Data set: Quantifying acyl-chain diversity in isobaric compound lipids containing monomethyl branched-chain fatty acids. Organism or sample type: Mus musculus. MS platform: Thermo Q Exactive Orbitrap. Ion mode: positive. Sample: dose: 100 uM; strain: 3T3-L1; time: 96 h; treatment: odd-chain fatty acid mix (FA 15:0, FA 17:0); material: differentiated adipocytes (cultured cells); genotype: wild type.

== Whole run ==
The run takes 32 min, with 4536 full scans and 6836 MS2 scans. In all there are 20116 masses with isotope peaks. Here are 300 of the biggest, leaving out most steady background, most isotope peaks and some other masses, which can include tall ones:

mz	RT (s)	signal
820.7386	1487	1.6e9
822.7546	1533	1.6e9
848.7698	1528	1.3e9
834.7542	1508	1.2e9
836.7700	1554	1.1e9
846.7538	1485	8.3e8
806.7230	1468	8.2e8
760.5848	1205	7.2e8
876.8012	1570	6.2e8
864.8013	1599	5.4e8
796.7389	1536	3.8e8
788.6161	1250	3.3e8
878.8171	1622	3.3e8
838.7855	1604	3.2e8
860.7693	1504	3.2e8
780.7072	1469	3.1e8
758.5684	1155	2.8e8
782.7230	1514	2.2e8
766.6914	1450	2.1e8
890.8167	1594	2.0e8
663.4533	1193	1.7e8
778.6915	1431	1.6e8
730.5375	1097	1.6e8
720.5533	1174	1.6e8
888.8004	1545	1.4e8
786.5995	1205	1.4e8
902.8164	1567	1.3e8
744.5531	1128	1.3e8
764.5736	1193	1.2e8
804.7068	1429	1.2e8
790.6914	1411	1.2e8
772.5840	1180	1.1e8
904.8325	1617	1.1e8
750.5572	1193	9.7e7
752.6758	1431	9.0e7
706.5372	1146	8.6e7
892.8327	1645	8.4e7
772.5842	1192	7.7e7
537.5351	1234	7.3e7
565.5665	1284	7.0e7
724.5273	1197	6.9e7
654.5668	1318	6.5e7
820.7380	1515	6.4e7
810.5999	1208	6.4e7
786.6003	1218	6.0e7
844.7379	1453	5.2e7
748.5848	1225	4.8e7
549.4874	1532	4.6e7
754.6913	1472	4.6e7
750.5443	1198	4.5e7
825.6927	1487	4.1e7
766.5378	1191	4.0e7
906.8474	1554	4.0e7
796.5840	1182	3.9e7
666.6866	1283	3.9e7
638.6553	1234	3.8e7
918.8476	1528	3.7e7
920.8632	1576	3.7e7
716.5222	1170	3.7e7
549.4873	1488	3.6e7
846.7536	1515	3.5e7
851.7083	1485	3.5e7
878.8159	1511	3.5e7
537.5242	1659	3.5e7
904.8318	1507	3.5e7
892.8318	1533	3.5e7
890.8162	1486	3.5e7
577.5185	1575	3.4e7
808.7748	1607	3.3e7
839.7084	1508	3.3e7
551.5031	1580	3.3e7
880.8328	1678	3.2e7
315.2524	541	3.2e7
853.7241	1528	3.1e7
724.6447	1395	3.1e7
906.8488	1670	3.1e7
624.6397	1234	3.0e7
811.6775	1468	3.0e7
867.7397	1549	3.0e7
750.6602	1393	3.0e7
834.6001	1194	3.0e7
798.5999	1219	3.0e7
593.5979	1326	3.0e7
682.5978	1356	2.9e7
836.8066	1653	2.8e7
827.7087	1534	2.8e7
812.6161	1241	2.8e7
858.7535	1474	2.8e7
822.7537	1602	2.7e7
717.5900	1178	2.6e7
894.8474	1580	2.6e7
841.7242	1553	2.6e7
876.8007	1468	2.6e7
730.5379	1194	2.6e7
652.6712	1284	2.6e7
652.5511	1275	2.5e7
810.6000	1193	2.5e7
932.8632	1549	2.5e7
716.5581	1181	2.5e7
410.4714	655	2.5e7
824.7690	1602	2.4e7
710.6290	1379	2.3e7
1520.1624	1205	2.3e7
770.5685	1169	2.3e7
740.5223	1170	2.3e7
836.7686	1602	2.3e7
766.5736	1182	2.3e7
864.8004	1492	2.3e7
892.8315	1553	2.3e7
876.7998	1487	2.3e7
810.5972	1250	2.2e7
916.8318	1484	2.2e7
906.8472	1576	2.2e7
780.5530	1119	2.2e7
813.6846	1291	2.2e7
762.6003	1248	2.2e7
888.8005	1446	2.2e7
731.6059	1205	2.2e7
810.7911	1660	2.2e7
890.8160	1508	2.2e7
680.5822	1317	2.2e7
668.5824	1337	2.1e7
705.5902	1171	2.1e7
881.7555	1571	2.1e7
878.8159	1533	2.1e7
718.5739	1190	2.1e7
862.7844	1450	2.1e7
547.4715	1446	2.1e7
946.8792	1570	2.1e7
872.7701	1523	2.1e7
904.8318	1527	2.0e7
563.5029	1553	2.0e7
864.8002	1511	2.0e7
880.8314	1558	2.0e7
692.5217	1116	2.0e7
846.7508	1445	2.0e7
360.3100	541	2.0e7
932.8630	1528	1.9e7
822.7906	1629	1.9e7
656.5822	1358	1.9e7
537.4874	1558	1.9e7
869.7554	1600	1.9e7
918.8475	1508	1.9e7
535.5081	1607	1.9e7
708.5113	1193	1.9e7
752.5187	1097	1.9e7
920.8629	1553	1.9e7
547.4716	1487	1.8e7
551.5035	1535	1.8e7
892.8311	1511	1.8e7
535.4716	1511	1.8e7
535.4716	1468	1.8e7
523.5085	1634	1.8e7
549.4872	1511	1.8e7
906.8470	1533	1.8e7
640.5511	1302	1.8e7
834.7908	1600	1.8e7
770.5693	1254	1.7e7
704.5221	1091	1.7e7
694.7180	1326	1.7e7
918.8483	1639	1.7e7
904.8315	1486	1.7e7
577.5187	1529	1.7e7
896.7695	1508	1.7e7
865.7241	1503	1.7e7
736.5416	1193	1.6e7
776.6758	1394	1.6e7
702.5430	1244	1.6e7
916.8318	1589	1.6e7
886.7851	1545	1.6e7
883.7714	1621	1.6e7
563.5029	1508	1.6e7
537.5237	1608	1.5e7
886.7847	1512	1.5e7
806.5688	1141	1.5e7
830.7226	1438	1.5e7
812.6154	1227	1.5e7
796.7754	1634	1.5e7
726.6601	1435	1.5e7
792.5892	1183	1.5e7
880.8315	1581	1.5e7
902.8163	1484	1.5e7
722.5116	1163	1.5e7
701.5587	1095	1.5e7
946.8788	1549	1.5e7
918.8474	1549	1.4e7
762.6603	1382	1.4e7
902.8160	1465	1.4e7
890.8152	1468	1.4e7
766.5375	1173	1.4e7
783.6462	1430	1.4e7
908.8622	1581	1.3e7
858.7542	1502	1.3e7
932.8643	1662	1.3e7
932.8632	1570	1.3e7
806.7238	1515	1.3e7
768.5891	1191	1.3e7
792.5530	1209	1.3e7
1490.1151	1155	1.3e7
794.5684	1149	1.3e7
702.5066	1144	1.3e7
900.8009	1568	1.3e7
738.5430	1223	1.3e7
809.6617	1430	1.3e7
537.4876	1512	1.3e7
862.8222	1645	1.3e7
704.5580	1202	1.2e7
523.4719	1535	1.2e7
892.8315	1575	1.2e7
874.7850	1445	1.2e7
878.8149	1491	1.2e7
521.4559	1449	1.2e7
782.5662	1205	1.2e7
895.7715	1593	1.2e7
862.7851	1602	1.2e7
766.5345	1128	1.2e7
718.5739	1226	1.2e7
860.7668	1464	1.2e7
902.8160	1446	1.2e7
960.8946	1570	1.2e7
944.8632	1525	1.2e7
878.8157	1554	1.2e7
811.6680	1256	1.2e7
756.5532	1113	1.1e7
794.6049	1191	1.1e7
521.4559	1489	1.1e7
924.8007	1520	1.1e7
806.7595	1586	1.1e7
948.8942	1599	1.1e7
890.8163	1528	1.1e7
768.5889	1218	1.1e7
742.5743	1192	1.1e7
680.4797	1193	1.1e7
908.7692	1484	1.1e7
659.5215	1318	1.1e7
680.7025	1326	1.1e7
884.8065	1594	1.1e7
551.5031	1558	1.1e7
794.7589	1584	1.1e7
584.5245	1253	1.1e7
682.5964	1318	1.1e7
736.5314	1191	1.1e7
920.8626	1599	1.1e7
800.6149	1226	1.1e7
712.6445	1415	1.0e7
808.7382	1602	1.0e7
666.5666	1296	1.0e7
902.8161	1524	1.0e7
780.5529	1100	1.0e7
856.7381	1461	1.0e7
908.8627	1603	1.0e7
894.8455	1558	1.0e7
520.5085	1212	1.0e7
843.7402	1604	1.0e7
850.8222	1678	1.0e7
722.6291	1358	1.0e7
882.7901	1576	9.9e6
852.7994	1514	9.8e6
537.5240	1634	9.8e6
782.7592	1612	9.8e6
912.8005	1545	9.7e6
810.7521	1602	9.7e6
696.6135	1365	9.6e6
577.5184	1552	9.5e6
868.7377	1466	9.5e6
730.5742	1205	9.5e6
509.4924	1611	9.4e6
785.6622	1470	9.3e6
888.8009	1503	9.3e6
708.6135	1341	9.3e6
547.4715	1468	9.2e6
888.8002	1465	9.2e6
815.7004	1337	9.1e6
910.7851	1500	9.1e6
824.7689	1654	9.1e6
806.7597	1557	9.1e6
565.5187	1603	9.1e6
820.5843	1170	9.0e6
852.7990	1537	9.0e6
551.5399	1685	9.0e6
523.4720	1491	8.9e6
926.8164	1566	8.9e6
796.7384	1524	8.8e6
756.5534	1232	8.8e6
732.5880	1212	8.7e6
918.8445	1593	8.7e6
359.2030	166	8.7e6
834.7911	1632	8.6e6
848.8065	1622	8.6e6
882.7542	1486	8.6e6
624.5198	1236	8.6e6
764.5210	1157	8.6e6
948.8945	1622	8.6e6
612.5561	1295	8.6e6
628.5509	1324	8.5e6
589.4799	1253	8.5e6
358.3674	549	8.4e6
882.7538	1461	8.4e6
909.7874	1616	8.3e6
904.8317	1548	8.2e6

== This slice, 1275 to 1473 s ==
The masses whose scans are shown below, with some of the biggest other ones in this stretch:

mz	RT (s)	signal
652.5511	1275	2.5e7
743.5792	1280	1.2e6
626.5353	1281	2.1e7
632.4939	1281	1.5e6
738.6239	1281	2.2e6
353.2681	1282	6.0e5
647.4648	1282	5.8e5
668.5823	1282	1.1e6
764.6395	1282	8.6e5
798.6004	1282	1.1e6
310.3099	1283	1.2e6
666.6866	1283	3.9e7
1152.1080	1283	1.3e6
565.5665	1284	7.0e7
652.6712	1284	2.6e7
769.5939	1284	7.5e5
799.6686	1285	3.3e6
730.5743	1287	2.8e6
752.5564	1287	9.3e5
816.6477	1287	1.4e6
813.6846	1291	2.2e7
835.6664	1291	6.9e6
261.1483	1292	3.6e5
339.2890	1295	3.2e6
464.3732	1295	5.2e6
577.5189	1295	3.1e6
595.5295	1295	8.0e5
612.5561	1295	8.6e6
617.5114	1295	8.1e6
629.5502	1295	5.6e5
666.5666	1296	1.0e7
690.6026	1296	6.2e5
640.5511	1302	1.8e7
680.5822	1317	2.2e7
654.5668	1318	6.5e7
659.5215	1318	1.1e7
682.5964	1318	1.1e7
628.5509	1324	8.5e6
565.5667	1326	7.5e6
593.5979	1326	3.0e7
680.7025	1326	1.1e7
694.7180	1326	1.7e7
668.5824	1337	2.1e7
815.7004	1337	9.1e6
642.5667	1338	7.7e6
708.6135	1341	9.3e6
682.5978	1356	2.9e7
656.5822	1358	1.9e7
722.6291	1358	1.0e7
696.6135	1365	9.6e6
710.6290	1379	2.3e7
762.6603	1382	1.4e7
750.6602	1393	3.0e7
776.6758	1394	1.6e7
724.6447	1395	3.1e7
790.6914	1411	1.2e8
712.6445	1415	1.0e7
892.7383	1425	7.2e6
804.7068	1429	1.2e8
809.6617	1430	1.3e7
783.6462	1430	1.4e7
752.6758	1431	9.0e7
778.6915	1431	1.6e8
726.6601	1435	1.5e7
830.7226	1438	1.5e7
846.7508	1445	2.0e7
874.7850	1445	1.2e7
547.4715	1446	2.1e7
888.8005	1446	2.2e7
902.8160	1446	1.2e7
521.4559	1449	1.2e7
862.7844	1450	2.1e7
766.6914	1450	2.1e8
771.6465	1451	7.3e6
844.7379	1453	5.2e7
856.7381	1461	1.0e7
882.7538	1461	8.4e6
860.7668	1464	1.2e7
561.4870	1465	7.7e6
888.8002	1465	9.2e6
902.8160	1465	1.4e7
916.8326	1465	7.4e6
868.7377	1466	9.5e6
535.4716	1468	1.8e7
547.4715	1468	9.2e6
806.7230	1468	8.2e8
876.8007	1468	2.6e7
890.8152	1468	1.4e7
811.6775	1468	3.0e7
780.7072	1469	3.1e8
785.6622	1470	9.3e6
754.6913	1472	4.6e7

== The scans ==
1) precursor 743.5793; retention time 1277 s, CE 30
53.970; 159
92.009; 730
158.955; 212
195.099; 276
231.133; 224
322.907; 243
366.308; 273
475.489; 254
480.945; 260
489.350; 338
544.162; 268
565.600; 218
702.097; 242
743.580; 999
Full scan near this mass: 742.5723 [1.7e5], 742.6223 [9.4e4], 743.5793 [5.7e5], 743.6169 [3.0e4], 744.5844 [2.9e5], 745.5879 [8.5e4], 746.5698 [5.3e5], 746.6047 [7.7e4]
Composition C44H80NaO7+; not identified further. This scan alone may not settle the call.

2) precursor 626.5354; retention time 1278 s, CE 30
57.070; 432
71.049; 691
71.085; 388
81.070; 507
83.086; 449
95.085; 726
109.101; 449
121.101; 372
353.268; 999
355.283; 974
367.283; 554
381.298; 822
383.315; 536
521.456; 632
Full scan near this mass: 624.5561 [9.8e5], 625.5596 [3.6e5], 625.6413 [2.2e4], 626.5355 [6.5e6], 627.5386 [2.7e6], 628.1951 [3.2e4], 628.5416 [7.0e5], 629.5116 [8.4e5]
Composition C37H72NO6+; not identified further. Likely class: Glycerolipids.
Fragment ions:
- 521.456 C33H61O4+
- 383.315 C23H43O4+
- 381.298 C23H41O4+
- 367.283 C22H39O4+
- 355.283 C21H39O4+
- 353.268 C21H37O4+
- 121.101 C9H13+
- 109.101 C8H13+
- 95.085 C7H11+
- 83.086 C6H11+
- 81.070 C6H9+
- 71.085 C5H11+
- 71.049 C4H7O+
- 57.070 C4H9+

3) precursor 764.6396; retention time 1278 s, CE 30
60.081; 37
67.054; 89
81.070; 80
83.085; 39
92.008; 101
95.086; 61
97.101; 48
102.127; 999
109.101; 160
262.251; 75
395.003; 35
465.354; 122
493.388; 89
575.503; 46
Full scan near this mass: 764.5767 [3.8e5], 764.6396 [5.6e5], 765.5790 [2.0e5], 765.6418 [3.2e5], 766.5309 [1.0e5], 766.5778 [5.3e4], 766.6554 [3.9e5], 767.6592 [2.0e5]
Composition C46H86NO7+; not identified further. Likely class: Glycerolipids. This scan alone may not settle the call.
Fragment ions:
- 575.503 C37H67O4+
- 493.388 C30H53O5+
- 262.251 C18H32N+
- 109.101 C8H13+
- 97.101 C7H13+
- 95.086 C7H11+
- 81.070 C6H9+
- 67.054 C5H7+

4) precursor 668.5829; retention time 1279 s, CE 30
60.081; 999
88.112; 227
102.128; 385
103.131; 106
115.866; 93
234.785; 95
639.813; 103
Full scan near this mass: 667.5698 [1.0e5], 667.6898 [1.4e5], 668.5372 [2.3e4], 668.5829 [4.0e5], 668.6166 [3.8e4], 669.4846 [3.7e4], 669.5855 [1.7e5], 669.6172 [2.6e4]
Tentative formulas, best first: C40H78NO6+ 0.75. Assuming C40H78NO6+: fragments: 102.128 C6H16N+, 88.112 C5H14N+, 60.081 C3H10N+.

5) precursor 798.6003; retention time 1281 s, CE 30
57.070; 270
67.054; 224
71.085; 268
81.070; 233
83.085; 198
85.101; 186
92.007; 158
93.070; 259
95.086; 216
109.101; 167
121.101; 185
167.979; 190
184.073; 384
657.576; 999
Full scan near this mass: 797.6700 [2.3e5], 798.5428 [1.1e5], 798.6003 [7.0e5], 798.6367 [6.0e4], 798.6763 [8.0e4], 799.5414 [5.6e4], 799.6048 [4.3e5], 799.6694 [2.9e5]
Composition C45H85NO8P+; not identified further. Likely class: Glycerophospholipids.
Fragment ions:
- 184.073 C5H15NO4P+
- 121.101 C9H13+
- 109.101 C8H13+
- 95.086 C7H11+
- 93.070 C7H9+
- 85.101 C6H13+
- 83.085 C6H11+
- 81.070 C6H9+
- 71.085 C5H11+
- 67.054 C5H7+
- 57.070 C4H9+

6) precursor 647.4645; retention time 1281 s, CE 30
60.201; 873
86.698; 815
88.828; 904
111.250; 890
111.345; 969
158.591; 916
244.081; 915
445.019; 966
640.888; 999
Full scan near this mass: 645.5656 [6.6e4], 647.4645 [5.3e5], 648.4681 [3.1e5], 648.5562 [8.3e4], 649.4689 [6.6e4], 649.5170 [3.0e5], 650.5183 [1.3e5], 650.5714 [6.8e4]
Composition C37H68KO6+; not identified further. This ion alone may not settle the call. Much of the strong signal is not assigned to this ion.

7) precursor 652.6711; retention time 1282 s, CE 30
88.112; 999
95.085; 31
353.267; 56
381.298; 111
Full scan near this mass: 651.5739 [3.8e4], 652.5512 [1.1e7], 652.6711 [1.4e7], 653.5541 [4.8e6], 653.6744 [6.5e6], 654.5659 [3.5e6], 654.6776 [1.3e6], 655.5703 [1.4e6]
Fragments with one fitting formula: 88.112 C5H14N+. Tentative formulas, best first: C41H86N3O2+ 0.24.

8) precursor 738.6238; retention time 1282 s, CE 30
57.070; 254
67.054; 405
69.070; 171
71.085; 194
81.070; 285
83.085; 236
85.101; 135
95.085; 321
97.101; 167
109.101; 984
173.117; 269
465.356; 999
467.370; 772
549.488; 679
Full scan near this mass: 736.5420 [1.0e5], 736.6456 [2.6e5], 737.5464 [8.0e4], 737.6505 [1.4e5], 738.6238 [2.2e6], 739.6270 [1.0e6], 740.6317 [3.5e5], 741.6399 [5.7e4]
Tentative composition C44H84NO7+.
Fragment ions:
- 549.488 C35H65O4+
- 465.356 C28H49O5+
- 173.117 C9H17O3+
- 109.101 C8H13+
- 97.101 C7H13+
- 95.085 C7H11+
- 85.101 C6H13+
- 83.085 C6H11+
- 81.070 C6H9+
- 71.085 C5H11+
- 69.070 C5H9+
- 67.054 C5H7+
- 57.070 C4H9+

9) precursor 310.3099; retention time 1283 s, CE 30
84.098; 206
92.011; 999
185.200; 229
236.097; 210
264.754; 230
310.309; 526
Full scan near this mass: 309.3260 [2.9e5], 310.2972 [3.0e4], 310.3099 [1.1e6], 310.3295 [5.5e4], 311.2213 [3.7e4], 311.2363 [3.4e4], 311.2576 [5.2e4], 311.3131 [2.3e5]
Tentative composition C20H40NO+. Possibly formed in the source. Much of the strong signal is not assigned to this ion.

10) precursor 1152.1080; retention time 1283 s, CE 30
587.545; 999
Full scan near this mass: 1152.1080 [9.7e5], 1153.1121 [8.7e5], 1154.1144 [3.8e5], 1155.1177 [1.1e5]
Composition C72H144N4NaO4+; not identified further. This ion alone may not settle the call. Much of the strong signal is not assigned to this ion.

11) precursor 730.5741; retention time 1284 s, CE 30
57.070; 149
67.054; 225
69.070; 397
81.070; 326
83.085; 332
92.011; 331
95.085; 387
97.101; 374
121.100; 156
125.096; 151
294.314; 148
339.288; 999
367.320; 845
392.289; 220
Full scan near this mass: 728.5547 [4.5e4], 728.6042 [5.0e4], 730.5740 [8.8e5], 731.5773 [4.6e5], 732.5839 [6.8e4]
Composition C41H81NO7P+; not identified further. Likely class: Glycerophospholipids.
Fragment ions:
- 367.320 C23H43O3+
- 339.288 C21H39O3+
- 294.314 C20H40N+
- 125.096 C8H13O+
- 121.100 C9H13+
- 97.101 C7H13+
- 95.085 C7H11+
- 83.085 C6H11+
- 81.070 C6H9+
- 69.070 C5H9+
- 67.054 C5H7+
- 57.070 C4H9+

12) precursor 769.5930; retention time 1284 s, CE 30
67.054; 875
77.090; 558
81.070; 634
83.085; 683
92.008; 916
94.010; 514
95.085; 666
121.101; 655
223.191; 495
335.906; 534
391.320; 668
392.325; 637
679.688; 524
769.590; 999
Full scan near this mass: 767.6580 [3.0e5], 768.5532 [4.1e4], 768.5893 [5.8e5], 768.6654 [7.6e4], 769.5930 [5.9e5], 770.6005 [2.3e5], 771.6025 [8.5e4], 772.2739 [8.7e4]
Tentative composition C46H82NaO7+. This ion alone may not settle the call.

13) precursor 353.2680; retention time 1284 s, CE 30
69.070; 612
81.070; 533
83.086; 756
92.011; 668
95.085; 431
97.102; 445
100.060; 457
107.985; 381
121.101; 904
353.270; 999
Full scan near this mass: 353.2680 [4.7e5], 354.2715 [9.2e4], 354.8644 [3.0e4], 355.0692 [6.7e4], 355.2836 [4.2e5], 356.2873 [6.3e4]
Appears at about the same time as scan 2, whose fragments include this mass, so it may be a piece formed before the scan. Going by this scan only: Tentative composition C21H37O4+.
Fragment ions:
- 353.270 C21H37O4+ (precursor)
- 121.101 C9H13+
- 97.102 C7H13+
- 95.085 C7H11+
- 83.086 C6H11+
- 81.070 C6H9+
- 69.070 C5H9+

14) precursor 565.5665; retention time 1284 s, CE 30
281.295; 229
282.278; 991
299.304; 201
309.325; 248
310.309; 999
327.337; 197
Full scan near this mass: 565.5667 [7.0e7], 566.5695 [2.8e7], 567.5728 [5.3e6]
[M+H]+ of C36H72N2O2; a weak lead is N-[2-(hexadecanoylamino)ethyl]octadecanamide, CCCCCCCCCCCCCCCCCC(=O)NCCNC(=O)CCCCCCCCCCCCCCC or something close to it. Likely class: Fatty Acyls.
Fragment ions:
- 327.337 C20H43N2O+
- 310.309 C20H40NO+
- 299.304 C18H39N2O+
- 282.278 C18H36NO+
- 281.295 C18H37N2+

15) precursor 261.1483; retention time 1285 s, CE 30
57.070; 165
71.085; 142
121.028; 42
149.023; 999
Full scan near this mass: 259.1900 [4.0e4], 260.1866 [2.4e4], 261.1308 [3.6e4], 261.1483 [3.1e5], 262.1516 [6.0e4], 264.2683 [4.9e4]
Composition C16H21O3+; not identified further. Likely class: Benzene and substituted derivatives.
Fragment ions:
- 149.023 C8H5O3+
- 121.028 C7H5O2+
- 71.085 C5H11+
- 57.070 C4H9+

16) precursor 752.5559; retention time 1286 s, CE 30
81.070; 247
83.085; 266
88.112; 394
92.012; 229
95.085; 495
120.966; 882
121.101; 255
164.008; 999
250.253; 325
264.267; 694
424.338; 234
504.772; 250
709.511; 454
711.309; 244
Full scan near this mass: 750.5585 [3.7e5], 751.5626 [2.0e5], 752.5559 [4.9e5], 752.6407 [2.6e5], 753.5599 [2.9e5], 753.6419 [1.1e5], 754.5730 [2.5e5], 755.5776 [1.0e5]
Likely the lipid PE O-36:2 (C41H80NO7P, [M+Na]+).
Fragment ions:
- 709.511 C39H75NaO7P+ (C2H5N lost)
- 424.338 C23H47NNaO4+
- 264.267 C18H34N+
- 250.253 C17H32N+
- 164.008 C2H8NNaO4P+
- 121.101 C9H13+
- 95.085 C7H11+
- 88.112 C5H14N+
- 83.085 C6H11+
- 81.070 C6H9+

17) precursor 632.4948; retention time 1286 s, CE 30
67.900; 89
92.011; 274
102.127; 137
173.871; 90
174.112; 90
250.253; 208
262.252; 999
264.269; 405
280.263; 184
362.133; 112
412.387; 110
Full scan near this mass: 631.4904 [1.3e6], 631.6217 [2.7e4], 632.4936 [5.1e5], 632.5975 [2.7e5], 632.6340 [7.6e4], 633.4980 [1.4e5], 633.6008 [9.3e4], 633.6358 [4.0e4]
Tentative composition C37H68NaO6+. The selected precursor is its M+1 isotope peak.

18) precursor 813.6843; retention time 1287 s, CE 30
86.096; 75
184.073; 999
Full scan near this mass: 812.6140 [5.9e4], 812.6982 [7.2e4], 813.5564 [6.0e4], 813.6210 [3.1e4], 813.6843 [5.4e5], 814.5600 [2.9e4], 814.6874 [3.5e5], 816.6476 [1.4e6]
sphingomyelin; SM 42:2;O2; C47H93N2O6P; [M+H]+.
Fragment ions:
- 184.073 C5H15NO4P+
- 86.096 C5H12N+

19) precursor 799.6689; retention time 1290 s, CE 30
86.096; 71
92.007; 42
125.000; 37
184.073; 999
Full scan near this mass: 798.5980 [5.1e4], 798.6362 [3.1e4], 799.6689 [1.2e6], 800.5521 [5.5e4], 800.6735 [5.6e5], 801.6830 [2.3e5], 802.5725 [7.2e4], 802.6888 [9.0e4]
Lipid: SM 41:2;O2 (C46H91N2O6P, [M+H]+). Only the total of carbons and double bonds is known.
Fragment ions:
- 184.073 C5H15NO4P+
- 86.096 C5H12N+

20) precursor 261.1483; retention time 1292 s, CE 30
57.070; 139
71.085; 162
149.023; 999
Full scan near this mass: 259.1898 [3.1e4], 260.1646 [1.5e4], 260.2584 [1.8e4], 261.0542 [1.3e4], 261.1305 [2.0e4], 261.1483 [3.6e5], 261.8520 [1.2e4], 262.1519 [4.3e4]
Composition C16H21O3+; not identified further. Likely class: Benzene and substituted derivatives.
Fragment ions:
- 149.023 C8H5O3+
- 71.085 C5H11+
- 57.070 C4H9+

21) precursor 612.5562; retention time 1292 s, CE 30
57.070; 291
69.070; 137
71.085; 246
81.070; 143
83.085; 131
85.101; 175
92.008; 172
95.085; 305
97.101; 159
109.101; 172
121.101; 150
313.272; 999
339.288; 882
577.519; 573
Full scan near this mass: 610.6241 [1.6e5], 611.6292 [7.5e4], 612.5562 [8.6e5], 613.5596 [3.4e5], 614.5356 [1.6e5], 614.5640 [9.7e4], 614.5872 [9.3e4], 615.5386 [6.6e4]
Level 3: DG 16:0_18:1 | C37H70O5 | [M+NH4]+. Chain lengths come from the fragments; sn-positions and double-bond positions are open.
Fragment ions:
- 577.519 C37H69O4+ (H2O + NH3 lost)
- 339.288 C21H39O3+
- 313.272 C19H37O3+
- 121.101 C9H13+
- 109.101 C8H13+
- 97.101 C7H13+
- 95.085 C7H11+
- 85.101 C6H13+
- 83.085 C6H11+
- 81.070 C6H9+
- 71.085 C5H11+
- 69.070 C5H9+
- 57.070 C4H9+

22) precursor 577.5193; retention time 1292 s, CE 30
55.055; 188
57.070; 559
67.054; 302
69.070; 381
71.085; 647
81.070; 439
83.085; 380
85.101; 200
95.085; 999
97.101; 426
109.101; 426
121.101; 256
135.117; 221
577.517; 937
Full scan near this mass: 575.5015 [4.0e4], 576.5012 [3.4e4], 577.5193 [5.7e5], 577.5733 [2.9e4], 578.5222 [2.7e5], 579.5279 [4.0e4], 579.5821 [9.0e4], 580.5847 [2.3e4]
Composition C37H69O4+; not identified further. Likely class: Glycerolipids.
Fragment ions:
- 577.517 C37H69O4+ (precursor)
- 135.117 C10H15+
- 121.101 C9H13+
- 109.101 C8H13+
- 97.101 C7H13+
- 95.085 C7H11+
- 85.101 C6H13+
- 83.085 C6H11+
- 81.070 C6H9+
- 71.085 C5H11+
- 69.070 C5H9+
- 67.054 C5H7+
- 57.070 C4H9+
- 55.055 C4H7+

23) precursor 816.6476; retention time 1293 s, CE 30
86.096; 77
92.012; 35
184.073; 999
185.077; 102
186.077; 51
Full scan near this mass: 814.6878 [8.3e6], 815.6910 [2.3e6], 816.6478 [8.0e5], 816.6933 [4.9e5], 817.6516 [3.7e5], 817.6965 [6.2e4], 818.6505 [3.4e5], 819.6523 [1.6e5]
Lipid: PC 38:1 (C46H90NO8P, [M+H]+). Sum composition; the individual chains are not resolved.
Fragment ions:
- 184.073 C5H15NO4P+
- 86.096 C5H12N+

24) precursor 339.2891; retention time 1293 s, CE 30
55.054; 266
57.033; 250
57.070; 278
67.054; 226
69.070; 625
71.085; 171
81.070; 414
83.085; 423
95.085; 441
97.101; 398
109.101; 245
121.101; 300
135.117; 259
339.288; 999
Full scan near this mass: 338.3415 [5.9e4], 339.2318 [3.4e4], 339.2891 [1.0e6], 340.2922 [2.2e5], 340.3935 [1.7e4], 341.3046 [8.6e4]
Elutes with scan 21, which has this ion among its fragments, so it may be a piece broken off in the ion source. From this scan alone: Composition C21H39O3+; not identified further. Likely class: Glycerolipids. Possibly formed in the source.
Fragment ions:
- 339.288 C21H39O3+ (precursor)
- 135.117 C10H15+
- 121.101 C9H13+
- 109.101 C8H13+
- 97.101 C7H13+
- 95.085 C7H11+
- 83.085 C6H11+
- 81.070 C6H9+
- 71.085 C5H11+
- 69.070 C5H9+
- 67.054 C5H7+
- 57.070 C4H9+
- 57.033 C3H5O+
- 55.054 C4H7+

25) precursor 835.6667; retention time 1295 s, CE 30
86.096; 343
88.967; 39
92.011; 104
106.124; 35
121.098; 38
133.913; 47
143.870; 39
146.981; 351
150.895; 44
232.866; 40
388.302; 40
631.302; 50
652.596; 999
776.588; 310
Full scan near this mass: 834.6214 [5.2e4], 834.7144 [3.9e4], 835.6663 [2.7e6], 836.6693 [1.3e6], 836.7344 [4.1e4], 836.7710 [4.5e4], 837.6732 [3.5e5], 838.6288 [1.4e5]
Appears at about the same time as scan 18, and the two masses fit one molecule, C47H93N2O6P, as [M+H]+ there and [M+Na]+ here. That would make the ion C47H93N2NaO6P+.

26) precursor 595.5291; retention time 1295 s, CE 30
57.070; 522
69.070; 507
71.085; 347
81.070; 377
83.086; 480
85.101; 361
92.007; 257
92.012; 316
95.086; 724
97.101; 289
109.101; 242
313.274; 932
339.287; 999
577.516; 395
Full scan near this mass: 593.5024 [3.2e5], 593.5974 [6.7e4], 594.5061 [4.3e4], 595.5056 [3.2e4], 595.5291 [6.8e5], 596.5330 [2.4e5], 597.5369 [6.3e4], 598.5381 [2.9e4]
Appears at about the same time as scan 21, and the two masses fit one molecule, C37H70O5, as [M+NH4]+ there and [M+H]+ here. That would make the ion C37H71O5+.
Fragment ions:
- 577.516 C37H69O4+ (H2O lost)
- 313.274 C19H37O3+
- 109.101 C8H13+
- 97.101 C7H13+
- 95.086 C7H11+
- 85.101 C6H13+
- 83.086 C6H11+
- 81.070 C6H9+
- 71.085 C5H11+
- 69.070 C5H9+
- 57.070 C4H9+

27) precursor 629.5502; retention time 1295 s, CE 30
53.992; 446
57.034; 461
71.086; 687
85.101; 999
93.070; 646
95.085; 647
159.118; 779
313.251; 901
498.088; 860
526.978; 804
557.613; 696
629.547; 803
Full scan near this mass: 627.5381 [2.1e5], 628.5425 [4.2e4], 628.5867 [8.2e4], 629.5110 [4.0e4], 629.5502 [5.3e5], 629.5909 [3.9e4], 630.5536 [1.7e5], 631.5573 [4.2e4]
Tentative composition C41H73O4+.
Fragment ions:
- 629.547 C41H73O4+ (precursor)
- 313.251 C22H33O+
- 95.085 C7H11+
- 93.070 C7H9+
- 85.101 C6H13+
- 71.086 C5H11+
- 57.034 C3H5O+

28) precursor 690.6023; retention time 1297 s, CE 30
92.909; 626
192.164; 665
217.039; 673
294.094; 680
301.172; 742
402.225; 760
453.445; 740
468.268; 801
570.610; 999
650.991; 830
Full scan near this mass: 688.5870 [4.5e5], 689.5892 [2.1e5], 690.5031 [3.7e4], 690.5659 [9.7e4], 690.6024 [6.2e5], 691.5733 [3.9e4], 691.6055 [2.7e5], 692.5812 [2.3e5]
Tentative composition C43H80NO5+. This ion alone may not settle the call. Much of the strong signal is not assigned to this ion.

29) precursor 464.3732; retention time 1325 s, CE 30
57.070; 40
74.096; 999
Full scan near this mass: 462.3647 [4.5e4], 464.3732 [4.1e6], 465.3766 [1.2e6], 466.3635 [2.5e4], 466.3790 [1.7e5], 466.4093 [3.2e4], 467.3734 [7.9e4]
Tentative composition C28H50NO4+.
Fragment ions:
- 74.096 C4H12N+

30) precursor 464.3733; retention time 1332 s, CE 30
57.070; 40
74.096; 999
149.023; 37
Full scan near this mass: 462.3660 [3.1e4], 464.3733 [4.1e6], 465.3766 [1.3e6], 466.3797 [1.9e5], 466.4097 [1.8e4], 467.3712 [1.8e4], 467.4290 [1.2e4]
Tentative composition C28H50NO4+.
Fragment ions:
- 74.096 C4H12N+

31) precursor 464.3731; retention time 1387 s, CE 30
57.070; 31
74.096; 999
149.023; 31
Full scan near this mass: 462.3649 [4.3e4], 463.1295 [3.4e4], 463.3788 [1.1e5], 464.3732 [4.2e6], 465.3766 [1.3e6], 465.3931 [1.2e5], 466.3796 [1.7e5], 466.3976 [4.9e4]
Tentative composition C28H50NO4+.
Fragment ions:
- 74.096 C4H12N+

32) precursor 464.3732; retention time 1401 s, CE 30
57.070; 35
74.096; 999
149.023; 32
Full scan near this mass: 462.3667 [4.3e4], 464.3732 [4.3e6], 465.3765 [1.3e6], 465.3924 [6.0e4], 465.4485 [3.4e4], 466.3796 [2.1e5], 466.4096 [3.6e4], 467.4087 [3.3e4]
Tentative composition C28H50NO4+.
Fragment ions:
- 74.096 C4H12N+

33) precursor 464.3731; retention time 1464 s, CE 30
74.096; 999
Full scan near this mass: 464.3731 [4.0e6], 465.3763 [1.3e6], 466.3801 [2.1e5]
Tentative composition C28H50NO4+.
Fragment ions:
- 74.096 C4H12N+

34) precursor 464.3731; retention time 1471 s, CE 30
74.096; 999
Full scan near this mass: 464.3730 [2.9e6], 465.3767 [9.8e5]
Tentative composition C28H50NO4+.
Fragment ions:
- 74.096 C4H12N+

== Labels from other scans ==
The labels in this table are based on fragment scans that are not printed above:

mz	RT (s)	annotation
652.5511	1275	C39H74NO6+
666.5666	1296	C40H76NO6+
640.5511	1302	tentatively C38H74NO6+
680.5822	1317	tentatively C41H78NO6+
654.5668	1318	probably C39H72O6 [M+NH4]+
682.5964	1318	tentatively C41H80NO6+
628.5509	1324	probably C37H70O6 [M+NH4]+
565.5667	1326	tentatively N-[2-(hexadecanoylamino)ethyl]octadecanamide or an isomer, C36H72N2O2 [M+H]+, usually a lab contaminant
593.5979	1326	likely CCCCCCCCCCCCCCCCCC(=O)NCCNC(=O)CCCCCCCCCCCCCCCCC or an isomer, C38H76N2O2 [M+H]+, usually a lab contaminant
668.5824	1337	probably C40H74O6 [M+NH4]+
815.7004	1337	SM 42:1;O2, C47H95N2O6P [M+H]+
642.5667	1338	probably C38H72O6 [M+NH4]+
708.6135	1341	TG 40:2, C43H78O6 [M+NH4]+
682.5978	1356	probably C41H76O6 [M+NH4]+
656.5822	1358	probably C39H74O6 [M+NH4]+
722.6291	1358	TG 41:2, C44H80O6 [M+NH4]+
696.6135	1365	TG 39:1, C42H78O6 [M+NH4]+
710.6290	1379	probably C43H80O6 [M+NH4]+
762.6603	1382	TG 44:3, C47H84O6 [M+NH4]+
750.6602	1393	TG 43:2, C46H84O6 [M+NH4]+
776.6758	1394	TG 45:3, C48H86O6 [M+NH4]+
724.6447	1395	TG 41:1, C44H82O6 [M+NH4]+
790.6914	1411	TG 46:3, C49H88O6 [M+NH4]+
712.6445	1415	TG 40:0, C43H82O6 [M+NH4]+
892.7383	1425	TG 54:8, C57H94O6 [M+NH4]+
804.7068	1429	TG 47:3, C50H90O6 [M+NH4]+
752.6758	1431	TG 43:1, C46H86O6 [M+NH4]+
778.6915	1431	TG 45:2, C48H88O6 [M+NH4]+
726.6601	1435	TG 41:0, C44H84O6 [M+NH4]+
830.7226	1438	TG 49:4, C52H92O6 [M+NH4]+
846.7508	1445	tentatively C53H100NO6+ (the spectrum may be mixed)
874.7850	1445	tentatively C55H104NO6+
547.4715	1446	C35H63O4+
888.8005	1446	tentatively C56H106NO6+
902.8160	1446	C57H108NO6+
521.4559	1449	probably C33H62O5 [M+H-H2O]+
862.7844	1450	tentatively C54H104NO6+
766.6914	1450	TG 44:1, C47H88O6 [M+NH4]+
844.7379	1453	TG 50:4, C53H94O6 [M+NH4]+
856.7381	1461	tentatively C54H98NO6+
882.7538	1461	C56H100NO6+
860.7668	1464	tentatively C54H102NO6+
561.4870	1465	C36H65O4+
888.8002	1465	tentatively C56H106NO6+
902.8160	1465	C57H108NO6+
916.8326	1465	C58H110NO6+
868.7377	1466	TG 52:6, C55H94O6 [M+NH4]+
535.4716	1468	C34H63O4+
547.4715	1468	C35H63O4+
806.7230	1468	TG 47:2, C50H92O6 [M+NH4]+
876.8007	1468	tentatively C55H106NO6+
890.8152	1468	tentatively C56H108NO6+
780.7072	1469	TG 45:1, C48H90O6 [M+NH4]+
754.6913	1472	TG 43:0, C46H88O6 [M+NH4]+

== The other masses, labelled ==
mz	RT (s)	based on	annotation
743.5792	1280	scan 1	probably C44H80NaO7+
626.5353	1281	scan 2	C37H72NO6+
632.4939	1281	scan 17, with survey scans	probably an isotope peak of 631.4905
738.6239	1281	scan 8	tentatively C44H84NO7+
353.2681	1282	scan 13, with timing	C21H37O4+, probably an in-source fragment of the molecule that gives 626.5353 (C37H72NO6+)
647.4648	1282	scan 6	probably C37H68KO6+ (the spectrum may be mixed)
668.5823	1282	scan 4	not assigned
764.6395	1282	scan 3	probably C46H86NO7+
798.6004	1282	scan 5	C45H85NO8P+
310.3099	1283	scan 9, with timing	C20H40NO+, probably an in-source fragment of the molecule that gives 565.5665 (tentatively N-[2-(hexadecanoylamino)ethyl]octadecanamide or an isomer), usually a lab contaminant
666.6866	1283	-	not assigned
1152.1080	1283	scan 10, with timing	probably [2M+Na]+ of the molecule that gives 565.5665 (tentatively N-[2-(hexadecanoylamino)ethyl]octadecanamide or an isomer), usually a lab contaminant
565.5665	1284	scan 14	tentatively N-[2-(hexadecanoylamino)ethyl]octadecanamide or an isomer, C36H72N2O2 [M+H]+, usually a lab contaminant
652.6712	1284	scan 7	not assigned
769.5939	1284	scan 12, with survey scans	probably an isotope peak of 768.5898, and not the ion that its scan alone suggests
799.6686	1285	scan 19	SM 41:2;O2, C46H91N2O6P [M+H]+
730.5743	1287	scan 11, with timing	probably [M+H]+ of the molecule that gives 752.5564 (likely PE O-36:2)
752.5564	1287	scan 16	likely PE O-36:2, C41H80NO7P [M+Na]+
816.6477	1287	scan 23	PC 38:1, C46H90NO8P [M+H]+
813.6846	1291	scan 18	SM 42:2;O2, C47H93N2O6P [M+H]+
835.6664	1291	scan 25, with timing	probably [M+Na]+ of the molecule that gives 813.6846 (SM 42:2;O2)
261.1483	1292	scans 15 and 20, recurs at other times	C16H21O3+ (perhaps background, or a peak's tail)
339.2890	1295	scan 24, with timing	C21H39O3+, probably an in-source fragment of the molecule that gives 612.5561 (DG 16:0_18:1)
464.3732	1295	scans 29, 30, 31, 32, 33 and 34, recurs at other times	tentatively C28H50NO4+ (perhaps background, or a peak's tail)
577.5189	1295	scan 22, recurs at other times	C37H69O4+ (perhaps background, or a peak's tail)
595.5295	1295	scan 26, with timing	probably [M+H]+ of the molecule that gives 612.5561 (DG 16:0_18:1)
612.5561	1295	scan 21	DG 16:0_18:1, C37H70O5 [M+NH4]+
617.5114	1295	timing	probably [M+Na]+ of the molecule that gives 612.5561 (DG 16:0_18:1)
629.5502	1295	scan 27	tentatively C41H73O4+
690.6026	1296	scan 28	tentatively C43H80NO5+ (the spectrum may be mixed)
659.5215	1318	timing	probably [M+Na]+ of the molecule that gives 654.5668 (C39H72O6)
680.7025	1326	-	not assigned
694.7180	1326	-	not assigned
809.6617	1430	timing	probably [M+Na]+ of the molecule that gives 804.7068 (TG 47:3)
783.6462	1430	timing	probably [M+Na]+ of the molecule that gives 778.6915 (TG 45:2)
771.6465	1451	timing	probably [M+Na]+ of the molecule that gives 766.6914 (TG 44:1)
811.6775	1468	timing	probably [M+Na]+ of the molecule that gives 806.7230 (TG 47:2)
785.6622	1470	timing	probably [M+Na]+ of the molecule that gives 780.7072 (TG 45:1)

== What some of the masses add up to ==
- At 1284 s, 3 masses probably come from one molecule, tentatively N-[2-(hexadecanoylamino)ethyl]octadecanamide or an isomer (C36H72N2O2), usually a lab contaminant: 565.5665 [M+H]+, 1152.1080 [2M+Na]+ and 310.3099 fragment.
- At 1287 s, 2 masses probably come from one molecule, likely PE O-36:2 (C41H80NO7P): 752.5564 [M+Na]+ and 730.5743 [M+H]+.
- At 1291 s, 2 masses probably come from one molecule, SM 42:2;O2 (C47H93N2O6P): 813.6846 [M+H]+ and 835.6664 [M+Na]+.
- At 1295 s, 4 masses probably come from one molecule, DG 16:0_18:1 (C37H70O5): 612.5561 [M+NH4]+, 595.5295 [M+H]+, 617.5114 [M+Na]+ and 339.2890 fragment.
- At 1318 s, 2 masses probably come from one molecule, C39H72O6: 654.5668 [M+NH4]+ and 659.5215 [M+Na]+.
- At 1429 s, 2 masses probably come from one molecule, TG 47:3 (C50H90O6): 804.7068 [M+NH4]+ and 809.6617 [M+Na]+.
- At 1431 s, 2 masses probably come from one molecule, TG 45:2 (C48H88O6): 778.6915 [M+NH4]+ and 783.6462 [M+Na]+.
- At 1450 s, 2 masses probably come from one molecule, TG 44:1 (C47H88O6): 766.6914 [M+NH4]+ and 771.6465 [M+Na]+.
- At 1468 s, 2 masses probably come from one molecule, TG 47:2 (C50H92O6): 806.7230 [M+NH4]+ and 811.6775 [M+Na]+.
- At 1469 s, 2 masses probably come from one molecule, TG 45:1 (C48H90O6): 780.7072 [M+NH4]+ and 785.6622 [M+Na]+.